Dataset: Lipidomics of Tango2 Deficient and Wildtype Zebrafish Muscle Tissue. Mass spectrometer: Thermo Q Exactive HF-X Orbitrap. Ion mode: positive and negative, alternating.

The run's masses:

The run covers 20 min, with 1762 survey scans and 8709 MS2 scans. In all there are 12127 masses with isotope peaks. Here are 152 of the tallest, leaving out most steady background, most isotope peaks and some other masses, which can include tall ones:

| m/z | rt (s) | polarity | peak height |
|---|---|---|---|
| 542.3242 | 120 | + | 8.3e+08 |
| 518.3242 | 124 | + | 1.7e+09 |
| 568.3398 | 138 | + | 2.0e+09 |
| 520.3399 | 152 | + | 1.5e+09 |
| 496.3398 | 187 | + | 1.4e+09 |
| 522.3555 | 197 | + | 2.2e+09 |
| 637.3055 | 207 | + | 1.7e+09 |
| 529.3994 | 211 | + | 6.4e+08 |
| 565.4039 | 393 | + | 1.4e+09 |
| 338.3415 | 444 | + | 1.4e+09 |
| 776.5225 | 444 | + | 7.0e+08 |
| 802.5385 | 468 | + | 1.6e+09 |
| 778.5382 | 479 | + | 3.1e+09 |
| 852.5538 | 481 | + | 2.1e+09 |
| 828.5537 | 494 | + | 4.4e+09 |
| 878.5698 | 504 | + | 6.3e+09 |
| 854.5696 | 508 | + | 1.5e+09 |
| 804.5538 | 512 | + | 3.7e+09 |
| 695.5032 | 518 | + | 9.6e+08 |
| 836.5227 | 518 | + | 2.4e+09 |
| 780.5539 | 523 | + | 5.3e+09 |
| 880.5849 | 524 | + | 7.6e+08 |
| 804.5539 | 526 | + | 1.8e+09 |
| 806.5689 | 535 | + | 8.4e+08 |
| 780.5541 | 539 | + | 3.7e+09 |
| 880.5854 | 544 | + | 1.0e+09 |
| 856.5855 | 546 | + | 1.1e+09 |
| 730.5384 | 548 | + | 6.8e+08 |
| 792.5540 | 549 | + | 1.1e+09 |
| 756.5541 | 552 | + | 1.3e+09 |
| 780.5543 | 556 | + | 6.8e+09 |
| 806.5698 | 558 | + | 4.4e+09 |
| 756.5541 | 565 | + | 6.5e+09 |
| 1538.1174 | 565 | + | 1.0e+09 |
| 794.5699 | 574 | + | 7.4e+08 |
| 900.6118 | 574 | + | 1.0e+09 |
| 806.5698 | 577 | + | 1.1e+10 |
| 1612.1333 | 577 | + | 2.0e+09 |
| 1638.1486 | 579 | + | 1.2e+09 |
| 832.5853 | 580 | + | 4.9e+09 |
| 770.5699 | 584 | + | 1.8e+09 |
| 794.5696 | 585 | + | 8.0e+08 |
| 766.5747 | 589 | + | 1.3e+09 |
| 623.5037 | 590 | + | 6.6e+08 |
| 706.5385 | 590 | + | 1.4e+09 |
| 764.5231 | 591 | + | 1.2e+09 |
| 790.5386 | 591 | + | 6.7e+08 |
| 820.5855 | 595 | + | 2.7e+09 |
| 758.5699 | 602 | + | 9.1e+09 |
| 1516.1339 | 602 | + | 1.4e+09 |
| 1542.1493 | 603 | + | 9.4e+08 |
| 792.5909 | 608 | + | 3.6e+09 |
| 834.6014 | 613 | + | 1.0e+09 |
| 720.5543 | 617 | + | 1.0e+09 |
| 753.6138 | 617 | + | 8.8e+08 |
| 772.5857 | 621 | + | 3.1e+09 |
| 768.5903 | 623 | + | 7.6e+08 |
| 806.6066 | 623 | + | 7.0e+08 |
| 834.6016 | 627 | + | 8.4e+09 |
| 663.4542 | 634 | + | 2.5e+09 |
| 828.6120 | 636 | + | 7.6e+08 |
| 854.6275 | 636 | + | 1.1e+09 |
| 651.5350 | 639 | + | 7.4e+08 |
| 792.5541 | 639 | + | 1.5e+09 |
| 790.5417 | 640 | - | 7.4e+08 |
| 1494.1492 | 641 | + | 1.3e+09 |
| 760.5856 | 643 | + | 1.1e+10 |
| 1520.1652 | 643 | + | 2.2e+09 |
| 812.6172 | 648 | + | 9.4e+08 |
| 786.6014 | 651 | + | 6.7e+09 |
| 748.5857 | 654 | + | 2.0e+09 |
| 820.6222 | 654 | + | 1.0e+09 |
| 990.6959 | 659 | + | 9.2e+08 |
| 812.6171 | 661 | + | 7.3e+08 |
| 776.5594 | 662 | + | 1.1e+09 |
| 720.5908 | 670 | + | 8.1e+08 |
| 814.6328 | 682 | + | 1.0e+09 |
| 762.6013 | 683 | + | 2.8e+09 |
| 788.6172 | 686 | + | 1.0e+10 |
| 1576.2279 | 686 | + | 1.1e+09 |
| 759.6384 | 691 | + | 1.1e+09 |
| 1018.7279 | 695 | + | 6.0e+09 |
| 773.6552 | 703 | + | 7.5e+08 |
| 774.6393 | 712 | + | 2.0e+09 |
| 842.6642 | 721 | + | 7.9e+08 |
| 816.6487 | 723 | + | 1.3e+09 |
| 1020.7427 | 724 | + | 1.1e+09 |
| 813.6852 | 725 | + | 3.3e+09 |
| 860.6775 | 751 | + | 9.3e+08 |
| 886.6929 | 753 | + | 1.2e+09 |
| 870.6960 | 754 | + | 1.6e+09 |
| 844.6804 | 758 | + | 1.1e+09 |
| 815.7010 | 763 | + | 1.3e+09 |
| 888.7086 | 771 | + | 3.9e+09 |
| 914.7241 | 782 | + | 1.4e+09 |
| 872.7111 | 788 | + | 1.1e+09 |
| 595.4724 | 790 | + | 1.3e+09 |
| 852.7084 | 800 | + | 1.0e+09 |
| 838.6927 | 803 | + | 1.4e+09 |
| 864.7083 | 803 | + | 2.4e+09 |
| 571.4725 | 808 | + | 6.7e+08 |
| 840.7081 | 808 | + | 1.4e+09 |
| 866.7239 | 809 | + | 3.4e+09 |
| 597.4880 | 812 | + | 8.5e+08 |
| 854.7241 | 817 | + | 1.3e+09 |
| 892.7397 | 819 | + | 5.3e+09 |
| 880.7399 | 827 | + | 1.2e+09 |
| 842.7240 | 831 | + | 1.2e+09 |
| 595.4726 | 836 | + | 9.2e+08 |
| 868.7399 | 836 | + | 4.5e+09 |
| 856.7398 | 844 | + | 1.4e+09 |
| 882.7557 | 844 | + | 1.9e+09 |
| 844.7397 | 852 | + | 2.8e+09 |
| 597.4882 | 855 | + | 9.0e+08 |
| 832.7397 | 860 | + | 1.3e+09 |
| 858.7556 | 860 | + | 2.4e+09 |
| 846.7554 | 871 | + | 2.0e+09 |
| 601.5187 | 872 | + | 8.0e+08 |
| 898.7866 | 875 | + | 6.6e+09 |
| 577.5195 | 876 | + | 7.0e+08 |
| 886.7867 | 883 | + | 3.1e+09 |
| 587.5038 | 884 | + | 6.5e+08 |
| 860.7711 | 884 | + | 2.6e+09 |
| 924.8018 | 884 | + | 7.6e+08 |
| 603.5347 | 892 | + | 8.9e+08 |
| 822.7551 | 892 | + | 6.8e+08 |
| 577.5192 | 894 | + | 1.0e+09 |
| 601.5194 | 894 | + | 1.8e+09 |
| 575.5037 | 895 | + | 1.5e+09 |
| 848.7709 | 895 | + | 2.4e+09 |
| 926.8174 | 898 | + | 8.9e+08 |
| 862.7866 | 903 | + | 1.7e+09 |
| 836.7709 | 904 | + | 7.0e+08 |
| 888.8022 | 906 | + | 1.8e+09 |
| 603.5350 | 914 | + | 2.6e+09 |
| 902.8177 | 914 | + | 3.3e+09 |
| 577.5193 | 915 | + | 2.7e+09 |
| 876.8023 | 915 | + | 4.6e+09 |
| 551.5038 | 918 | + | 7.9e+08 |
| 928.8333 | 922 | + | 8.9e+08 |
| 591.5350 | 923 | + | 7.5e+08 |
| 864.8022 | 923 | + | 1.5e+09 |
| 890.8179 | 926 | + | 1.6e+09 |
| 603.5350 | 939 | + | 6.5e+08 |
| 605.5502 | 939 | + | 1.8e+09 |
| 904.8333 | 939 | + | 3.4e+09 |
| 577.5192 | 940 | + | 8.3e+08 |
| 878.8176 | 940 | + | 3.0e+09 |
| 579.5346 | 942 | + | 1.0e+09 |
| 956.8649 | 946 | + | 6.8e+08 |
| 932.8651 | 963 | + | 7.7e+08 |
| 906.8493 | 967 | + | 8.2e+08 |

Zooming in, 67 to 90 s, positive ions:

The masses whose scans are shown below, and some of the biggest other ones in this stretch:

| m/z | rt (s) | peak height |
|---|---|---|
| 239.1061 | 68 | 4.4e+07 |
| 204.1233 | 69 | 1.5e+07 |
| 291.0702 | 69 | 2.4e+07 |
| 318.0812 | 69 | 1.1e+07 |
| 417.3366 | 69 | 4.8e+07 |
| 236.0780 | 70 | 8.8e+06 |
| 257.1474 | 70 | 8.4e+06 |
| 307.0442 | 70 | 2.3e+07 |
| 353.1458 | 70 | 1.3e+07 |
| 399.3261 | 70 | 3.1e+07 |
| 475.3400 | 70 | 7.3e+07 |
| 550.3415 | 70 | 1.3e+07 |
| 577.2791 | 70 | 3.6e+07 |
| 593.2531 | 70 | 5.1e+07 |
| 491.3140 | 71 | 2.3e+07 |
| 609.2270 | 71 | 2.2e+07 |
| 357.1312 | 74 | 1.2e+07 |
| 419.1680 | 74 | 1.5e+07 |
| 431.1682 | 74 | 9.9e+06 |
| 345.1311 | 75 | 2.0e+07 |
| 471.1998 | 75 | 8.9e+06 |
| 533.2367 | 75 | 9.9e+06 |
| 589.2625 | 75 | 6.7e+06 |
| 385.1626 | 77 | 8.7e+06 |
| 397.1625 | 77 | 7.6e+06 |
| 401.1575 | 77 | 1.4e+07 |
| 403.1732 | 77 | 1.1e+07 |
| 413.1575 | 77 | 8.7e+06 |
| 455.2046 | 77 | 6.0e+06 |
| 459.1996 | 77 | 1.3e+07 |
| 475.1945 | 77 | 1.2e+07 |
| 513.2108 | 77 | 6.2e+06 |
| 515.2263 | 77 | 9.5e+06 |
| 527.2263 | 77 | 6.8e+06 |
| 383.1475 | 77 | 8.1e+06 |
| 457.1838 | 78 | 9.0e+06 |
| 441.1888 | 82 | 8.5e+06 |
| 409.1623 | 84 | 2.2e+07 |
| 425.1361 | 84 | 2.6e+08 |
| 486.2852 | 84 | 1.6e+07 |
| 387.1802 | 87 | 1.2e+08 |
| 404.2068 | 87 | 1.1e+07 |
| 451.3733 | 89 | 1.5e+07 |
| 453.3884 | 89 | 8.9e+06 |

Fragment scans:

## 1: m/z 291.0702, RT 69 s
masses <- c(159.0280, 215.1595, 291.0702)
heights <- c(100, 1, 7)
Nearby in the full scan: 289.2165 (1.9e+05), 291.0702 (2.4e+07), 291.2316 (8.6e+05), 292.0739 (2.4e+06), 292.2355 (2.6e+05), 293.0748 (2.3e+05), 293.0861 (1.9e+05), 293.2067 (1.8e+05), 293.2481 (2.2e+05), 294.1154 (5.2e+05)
Tentatively Inosine, O=c1nc[nH]c2c1ncn2C1OC(CO)C(O)C1O or a related isomer (C10H12N4O5, [M+Na]+).
Chance of each structure for C10H12N4O5 [M+Na]+: 41% Inosine, O=c1nc[nH]c2c1ncn2C1OC(CO)C(O)C1O | 59% other
Fragment ions: 159.0280 = C5H4N4NaO+ loss of C5H8O4 | 291.0702 = C10H12N4NaO5+ precursor

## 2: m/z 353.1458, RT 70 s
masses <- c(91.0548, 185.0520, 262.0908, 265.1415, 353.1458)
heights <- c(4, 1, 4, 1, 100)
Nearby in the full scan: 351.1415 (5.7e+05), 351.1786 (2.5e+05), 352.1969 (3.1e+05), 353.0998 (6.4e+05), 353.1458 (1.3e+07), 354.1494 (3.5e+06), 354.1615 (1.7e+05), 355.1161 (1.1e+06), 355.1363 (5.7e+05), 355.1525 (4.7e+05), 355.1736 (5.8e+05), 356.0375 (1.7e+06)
Likely Benzyltriphenylphosphonium, c1ccc(C[P+](c2ccccc2)(c2ccccc2)c2ccccc2)cc1 (C25H22P, [M]+).
Chance of each structure for C25H22P [M]+: 85% Benzyltriphenylphosphonium, c1ccc(C[P+](c2ccccc2)(c2ccccc2)c2ccccc2)cc1 | 15% other
Fragment ions: 185.0520 = C12H10P+ loss of C13H12 | 262.0908 = C18H15P+• | 353.1458 = C25H22P+ precursor

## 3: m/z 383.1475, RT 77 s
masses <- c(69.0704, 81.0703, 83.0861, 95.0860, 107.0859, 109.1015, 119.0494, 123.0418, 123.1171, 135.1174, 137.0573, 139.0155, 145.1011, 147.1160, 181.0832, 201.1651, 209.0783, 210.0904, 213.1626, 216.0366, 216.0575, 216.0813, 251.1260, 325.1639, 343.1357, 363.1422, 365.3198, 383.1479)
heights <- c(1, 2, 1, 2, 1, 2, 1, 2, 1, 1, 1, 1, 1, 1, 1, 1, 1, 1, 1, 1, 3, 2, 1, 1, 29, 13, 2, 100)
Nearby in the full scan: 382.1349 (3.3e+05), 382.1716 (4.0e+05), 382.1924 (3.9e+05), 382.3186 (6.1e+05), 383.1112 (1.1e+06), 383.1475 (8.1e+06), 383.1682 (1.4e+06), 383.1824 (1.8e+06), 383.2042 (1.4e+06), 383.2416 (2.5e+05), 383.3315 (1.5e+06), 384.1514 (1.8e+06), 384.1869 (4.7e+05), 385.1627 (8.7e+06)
Tentative composition C20H24NaO6+. Another ion of the same compound would help confirm this.

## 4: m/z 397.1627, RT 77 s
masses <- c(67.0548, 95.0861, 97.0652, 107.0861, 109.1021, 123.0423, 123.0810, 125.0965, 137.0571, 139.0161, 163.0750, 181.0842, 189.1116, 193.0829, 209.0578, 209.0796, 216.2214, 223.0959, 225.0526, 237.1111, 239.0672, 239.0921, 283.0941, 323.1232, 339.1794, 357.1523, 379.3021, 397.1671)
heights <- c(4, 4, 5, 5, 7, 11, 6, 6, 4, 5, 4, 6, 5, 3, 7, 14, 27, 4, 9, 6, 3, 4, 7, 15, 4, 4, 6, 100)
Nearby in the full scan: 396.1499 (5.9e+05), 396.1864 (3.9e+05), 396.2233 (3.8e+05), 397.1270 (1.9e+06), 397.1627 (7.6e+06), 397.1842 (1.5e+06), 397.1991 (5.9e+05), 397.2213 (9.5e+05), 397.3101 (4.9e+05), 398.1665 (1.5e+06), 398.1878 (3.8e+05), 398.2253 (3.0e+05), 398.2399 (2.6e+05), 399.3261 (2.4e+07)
Small ions: 125.0965 C8H13O+, 123.0810 C8H11O+, 109.1021 C8H13+, 107.0861 C8H11+, 97.0652 C6H9O+, 95.0861 C7H11+, 67.0548 C5H7+.

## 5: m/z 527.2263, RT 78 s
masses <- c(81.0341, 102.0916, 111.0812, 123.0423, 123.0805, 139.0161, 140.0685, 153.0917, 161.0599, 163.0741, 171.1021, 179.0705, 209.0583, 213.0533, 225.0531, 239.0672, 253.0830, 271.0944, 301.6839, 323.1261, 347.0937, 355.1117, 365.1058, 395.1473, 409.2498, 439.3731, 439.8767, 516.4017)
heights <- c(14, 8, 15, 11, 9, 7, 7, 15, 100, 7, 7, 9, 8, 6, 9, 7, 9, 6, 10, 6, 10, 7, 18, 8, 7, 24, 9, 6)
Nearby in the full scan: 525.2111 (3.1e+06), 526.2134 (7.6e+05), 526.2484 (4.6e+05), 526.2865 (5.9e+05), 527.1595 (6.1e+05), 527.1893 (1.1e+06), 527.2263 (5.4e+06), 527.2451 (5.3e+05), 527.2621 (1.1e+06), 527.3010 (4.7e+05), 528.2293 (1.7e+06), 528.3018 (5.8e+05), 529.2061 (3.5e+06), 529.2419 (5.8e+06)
Small ions: 171.1021 C9H15O3+, 111.0812 C7H11O+, 102.0916 C5H12NO+, 81.0341 C5H5O+.

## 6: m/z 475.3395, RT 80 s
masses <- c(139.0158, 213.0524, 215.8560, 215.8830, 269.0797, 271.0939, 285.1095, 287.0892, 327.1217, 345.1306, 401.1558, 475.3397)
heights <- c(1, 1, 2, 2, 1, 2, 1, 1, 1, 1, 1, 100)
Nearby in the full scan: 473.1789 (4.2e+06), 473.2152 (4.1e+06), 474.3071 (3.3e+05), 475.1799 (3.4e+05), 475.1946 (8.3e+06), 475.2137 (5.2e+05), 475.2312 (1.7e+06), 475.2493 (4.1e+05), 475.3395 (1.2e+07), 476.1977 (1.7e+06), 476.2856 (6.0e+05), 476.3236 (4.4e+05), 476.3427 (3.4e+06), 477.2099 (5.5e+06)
The ion is C27H48NaO5+. Another ion of the same compound would help confirm this.

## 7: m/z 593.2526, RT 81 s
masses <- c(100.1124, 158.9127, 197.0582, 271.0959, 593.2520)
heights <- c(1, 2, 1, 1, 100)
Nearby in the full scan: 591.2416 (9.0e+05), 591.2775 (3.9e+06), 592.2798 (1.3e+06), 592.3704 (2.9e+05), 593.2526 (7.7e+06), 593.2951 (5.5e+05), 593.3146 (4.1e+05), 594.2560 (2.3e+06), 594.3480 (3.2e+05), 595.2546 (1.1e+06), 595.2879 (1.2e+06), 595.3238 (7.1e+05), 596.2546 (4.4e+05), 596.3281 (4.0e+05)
Tentative composition C27H47KNaO8S+. Another ion of the same compound would help confirm this.

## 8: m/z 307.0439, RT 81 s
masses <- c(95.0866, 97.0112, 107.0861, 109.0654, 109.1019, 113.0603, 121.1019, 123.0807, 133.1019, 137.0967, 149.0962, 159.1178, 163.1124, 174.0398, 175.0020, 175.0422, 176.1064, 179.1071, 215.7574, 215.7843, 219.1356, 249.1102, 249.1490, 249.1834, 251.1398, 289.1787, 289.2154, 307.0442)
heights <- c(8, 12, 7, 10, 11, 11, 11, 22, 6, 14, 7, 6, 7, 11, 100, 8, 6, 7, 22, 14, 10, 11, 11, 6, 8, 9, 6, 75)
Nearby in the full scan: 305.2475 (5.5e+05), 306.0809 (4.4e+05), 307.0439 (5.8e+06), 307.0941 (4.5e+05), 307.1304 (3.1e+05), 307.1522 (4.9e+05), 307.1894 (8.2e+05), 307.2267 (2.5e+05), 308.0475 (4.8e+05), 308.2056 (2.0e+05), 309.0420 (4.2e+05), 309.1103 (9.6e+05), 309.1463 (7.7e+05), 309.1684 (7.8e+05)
This mass peaks at the same time as that of scan 1, and the two masses fit one molecule, C10H12N4O5, as [M+Na]+ there and [M+K]+ here. Going by this scan only: Losses from the precursor: C5H8O4 to 175.0020. Small ions: 113.0603 C6H9O2+, 109.0654 C7H9O+, 95.0866 C7H11+.

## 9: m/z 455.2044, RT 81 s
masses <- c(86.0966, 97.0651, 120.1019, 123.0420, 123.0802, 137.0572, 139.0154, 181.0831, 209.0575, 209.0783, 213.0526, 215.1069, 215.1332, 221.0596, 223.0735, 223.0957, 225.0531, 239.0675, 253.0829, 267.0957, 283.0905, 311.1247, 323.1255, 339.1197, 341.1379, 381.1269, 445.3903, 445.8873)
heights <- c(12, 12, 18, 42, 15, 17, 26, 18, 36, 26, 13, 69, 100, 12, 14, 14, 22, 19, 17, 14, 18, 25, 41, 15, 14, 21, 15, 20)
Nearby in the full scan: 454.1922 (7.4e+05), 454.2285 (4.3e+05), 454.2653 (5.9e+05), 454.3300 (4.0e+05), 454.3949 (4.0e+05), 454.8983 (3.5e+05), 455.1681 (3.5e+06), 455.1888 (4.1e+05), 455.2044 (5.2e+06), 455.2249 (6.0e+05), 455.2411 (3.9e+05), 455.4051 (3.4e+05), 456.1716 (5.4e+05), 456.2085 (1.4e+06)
Small ions: 120.1019 C5H14NO2+, 97.0651 C6H9O+, 86.0966 C5H12N+. The spectrum may be mixed.

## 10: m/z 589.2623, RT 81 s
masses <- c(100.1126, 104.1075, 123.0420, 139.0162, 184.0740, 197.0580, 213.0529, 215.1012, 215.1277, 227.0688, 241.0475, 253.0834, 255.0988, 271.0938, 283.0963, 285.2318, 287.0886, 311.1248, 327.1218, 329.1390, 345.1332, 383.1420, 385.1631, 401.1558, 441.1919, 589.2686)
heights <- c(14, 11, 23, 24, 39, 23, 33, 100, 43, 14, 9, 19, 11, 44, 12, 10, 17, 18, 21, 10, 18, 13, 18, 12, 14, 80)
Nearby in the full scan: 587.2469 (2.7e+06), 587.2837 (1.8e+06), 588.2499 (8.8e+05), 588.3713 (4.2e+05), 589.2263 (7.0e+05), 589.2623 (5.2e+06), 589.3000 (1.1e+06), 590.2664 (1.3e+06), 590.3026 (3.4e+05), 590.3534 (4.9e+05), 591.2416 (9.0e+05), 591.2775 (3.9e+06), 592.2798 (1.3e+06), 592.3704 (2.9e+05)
Small ions: 104.1075 C5H14NO+, 100.1126 C6H14N+.

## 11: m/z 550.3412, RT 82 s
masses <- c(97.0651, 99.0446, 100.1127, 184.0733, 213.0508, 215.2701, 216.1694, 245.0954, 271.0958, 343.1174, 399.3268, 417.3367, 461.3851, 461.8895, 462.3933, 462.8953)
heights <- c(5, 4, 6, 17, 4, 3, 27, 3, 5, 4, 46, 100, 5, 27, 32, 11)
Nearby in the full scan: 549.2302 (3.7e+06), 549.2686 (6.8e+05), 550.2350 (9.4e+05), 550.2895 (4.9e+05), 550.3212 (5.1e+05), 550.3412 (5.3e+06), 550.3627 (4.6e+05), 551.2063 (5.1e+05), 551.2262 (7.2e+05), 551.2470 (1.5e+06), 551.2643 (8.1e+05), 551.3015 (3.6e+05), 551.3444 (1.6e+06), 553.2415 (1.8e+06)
The ion is C27H52NO8S+. A better scan would help confirm this.

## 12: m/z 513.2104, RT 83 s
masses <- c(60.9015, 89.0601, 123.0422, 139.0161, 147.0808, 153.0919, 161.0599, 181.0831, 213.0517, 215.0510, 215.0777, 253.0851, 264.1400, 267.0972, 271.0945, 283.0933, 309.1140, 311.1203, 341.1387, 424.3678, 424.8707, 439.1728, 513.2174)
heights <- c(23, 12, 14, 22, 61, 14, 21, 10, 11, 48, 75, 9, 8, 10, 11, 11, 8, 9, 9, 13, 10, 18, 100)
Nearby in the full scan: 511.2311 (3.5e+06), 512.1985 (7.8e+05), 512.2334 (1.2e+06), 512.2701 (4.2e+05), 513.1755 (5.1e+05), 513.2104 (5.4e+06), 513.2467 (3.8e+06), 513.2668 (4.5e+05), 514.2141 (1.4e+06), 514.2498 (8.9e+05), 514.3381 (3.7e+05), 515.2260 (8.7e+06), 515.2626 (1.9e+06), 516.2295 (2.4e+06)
Small ions: 153.0919 C9H13O2+, 89.0601 C4H9O2+. Commonly read as 89.0601 (polyethylene glycol unit), though other structures fit.

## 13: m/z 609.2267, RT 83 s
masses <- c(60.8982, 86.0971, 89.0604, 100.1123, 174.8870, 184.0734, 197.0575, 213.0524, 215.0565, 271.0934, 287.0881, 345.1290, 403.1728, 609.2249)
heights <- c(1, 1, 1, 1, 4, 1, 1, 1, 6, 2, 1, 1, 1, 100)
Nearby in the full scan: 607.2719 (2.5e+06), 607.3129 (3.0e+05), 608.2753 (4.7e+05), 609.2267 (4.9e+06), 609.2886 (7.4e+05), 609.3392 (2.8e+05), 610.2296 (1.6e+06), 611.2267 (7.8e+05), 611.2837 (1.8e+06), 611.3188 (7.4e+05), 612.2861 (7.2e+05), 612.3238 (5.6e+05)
Small ions: 100.1123 C6H14N+, 89.0604 C4H9O2+, 86.0971 C5H12N+.

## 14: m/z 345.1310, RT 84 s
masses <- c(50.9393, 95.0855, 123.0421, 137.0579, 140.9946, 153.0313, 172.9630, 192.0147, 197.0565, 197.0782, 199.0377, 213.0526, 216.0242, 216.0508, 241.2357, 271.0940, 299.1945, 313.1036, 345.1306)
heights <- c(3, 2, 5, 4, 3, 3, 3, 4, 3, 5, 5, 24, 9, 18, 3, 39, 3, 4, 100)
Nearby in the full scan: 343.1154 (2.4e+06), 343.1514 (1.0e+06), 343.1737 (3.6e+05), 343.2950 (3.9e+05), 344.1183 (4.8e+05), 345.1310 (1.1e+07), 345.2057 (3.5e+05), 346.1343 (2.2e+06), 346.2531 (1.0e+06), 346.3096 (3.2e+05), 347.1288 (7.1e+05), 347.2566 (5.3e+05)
Tentative composition C17H22NaO6+.

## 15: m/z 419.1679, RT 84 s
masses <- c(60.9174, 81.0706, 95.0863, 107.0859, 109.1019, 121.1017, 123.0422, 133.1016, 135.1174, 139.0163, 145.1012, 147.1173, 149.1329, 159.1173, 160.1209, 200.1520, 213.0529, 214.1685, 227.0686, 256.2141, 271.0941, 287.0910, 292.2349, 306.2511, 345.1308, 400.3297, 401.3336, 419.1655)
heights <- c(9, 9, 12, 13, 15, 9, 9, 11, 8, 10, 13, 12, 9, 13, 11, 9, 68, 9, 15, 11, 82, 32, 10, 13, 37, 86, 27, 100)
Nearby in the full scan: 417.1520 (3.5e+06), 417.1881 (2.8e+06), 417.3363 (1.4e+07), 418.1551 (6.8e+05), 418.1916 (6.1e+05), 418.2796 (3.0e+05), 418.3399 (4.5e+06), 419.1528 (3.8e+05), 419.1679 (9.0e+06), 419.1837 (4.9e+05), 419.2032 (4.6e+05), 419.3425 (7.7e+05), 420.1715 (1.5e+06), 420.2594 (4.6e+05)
Small ions: 159.1173 C12H15+, 149.1329 C11H17+, 147.1173 C11H15+, 145.1012 C11H13+, 135.1174 C10H15+, 133.1016 C10H13+, 121.1017 C9H13+, 109.1019 C8H13+, 107.0859 C8H11+, 95.0863 C7H11+, 81.0706 C6H9+.

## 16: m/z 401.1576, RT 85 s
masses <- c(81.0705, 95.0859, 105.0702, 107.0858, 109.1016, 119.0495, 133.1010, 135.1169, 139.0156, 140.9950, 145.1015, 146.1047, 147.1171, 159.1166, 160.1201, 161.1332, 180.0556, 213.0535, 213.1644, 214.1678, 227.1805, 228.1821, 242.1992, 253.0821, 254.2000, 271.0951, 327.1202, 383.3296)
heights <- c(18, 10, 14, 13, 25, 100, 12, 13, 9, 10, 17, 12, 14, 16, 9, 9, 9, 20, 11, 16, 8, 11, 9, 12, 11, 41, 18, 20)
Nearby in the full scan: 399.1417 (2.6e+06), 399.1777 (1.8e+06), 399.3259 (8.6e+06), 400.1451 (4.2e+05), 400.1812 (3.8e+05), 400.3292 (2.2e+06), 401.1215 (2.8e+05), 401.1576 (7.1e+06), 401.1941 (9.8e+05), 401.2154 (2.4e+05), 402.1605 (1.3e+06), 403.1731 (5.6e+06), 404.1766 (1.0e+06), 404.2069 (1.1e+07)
Tentative composition C20H26NaO7+.
Fragment ions: 81.0705 = C6H9+ | 95.0859 = C7H11+ | 105.0702 = C8H9+ | 107.0858 = C8H11+ | 109.1016 = C8H13+ | 119.0495 = C8H7O+ | 133.1010 = C10H13+ | 135.1169 = C10H15+ | 145.1015 = C11H13+ | 147.1171 = C11H15+ | 159.1166 = C12H15+ | 161.1332 = C12H17+ | 213.0535 = C11H10NaO3+ loss of C9H16O4 | 213.1644 = C16H21+ loss of C4H5NaO7 | 227.1805 = C17H23+ loss of C3H3NaO7 | 271.0951 = C14H16NaO4+ loss of C6H10O3

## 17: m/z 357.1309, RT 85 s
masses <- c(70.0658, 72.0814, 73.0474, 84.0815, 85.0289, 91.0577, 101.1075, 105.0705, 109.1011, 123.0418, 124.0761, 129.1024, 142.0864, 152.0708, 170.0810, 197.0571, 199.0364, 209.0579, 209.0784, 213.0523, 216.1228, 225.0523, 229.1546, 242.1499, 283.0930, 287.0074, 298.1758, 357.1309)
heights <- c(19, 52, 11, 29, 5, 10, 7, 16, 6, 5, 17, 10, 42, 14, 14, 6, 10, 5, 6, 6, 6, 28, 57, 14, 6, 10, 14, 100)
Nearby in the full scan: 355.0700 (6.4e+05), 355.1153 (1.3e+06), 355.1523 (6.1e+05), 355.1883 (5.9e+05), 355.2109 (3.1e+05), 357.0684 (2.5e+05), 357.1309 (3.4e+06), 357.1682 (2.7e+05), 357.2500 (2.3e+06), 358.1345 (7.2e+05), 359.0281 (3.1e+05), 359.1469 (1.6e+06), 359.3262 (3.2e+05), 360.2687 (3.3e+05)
Small ions: 124.0761 C7H10NO+, 109.1011 C8H13+, 105.0705 C8H9+, 101.1075 C5H13N2+, 85.0289 C4H5O2+, 84.0815 C5H10N+, 72.0814 C4H10N+, 70.0658 C4H8N+. Commonly read as 84.0815 (lysine or pipecolate immonium), 70.0658 (proline immonium), though other structures fit. Candidate ion formulas, none certain: C15H21N2O8+ 0.09.

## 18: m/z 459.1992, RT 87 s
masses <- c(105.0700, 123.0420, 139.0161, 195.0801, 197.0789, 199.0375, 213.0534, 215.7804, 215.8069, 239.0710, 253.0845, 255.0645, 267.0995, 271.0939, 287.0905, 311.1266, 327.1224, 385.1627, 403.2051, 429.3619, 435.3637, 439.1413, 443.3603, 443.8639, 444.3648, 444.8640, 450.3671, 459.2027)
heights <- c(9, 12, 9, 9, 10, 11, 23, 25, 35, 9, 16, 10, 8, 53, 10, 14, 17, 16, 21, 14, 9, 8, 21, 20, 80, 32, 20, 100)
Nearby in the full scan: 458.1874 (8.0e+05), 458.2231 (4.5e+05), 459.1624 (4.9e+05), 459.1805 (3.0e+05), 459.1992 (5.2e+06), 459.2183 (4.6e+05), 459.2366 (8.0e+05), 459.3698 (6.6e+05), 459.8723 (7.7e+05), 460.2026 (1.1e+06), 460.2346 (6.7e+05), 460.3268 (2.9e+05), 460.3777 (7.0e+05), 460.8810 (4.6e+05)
Likely formula C23H32O8 ([M+Na]+, ion C23H32NaO8+).

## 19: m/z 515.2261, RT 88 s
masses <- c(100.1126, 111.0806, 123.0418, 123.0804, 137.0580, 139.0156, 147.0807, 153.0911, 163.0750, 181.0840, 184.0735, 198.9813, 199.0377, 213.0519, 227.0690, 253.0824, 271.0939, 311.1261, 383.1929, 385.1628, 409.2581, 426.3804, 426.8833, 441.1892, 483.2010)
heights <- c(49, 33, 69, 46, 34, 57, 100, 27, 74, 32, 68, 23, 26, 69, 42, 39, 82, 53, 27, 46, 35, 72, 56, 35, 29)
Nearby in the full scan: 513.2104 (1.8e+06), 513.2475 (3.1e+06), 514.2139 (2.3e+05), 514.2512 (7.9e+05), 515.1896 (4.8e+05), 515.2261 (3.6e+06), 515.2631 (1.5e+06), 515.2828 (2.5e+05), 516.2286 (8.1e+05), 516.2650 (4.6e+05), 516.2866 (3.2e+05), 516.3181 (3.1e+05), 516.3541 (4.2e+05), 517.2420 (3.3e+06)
Losses from the precursor: CH4O to 483.2010. Small ions: 111.0806 C7H11O+, 100.1126 C6H14N+.

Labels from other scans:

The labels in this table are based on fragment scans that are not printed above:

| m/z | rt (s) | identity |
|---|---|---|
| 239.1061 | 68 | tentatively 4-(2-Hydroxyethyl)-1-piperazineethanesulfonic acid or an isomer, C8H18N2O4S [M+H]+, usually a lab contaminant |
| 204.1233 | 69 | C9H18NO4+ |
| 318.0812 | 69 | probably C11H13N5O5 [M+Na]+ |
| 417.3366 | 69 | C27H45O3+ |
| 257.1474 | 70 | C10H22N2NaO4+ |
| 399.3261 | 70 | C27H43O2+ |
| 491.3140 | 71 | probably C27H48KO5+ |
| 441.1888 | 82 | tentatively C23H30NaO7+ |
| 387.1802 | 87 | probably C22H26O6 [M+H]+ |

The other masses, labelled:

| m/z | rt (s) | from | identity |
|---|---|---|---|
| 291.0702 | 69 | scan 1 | tentatively Inosine or an isomer, C10H12N4O5 [M+Na]+ |
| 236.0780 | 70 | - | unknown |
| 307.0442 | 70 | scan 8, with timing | probably [M+K]+ of the molecule that gives 291.0702 (tentatively Inosine or an isomer) |
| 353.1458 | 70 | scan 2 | likely Benzyltriphenylphosphonium, C25H22P [M]+, usually a lab contaminant |
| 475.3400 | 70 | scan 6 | probably C27H48NaO5+ |
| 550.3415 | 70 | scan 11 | probably C27H52NO8S+ |
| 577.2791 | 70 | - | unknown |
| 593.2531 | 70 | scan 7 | tentatively C27H47KNaO8S+ |
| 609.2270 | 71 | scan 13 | unknown |
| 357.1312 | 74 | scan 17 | unknown |
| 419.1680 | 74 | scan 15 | unknown |
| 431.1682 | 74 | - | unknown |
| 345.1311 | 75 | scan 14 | tentatively C17H22NaO6+ |
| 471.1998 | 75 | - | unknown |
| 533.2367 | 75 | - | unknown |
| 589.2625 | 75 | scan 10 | unknown |
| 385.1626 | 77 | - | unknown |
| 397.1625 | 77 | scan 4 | unknown |
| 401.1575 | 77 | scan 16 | tentatively C20H26NaO7+ |
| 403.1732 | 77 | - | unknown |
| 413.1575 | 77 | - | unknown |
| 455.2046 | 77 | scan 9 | unknown |
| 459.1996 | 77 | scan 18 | probably C23H32O8 [M+Na]+ |
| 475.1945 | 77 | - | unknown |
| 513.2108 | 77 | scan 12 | unknown |
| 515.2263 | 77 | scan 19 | unknown |
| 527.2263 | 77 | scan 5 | unknown |
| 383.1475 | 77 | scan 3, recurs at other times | tentatively C20H24NaO6+ (perhaps background, or a peak's tail) |
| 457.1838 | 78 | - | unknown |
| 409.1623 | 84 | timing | probably [M+Na]+ of the molecule that gives 387.1802 (C22H26O6) |
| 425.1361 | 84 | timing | probably [M+K]+ of the molecule that gives 387.1802 (C22H26O6) |
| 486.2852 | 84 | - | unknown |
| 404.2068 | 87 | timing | probably [M+NH4]+ of the molecule that gives 387.1802 (C22H26O6) |
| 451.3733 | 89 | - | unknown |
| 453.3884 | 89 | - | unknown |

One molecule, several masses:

- At 69 s, 2 masses probably come from one molecule, tentatively Inosine or an isomer (C10H12N4O5): 291.0702 [M+Na]+ and 307.0442 [M+K]+.
- At 87 s, 4 masses probably come from one molecule, C22H26O6: 387.1802 [M+H]+, 409.1623 [M+Na]+, 404.2068 [M+NH4]+ and 425.1361 [M+K]+.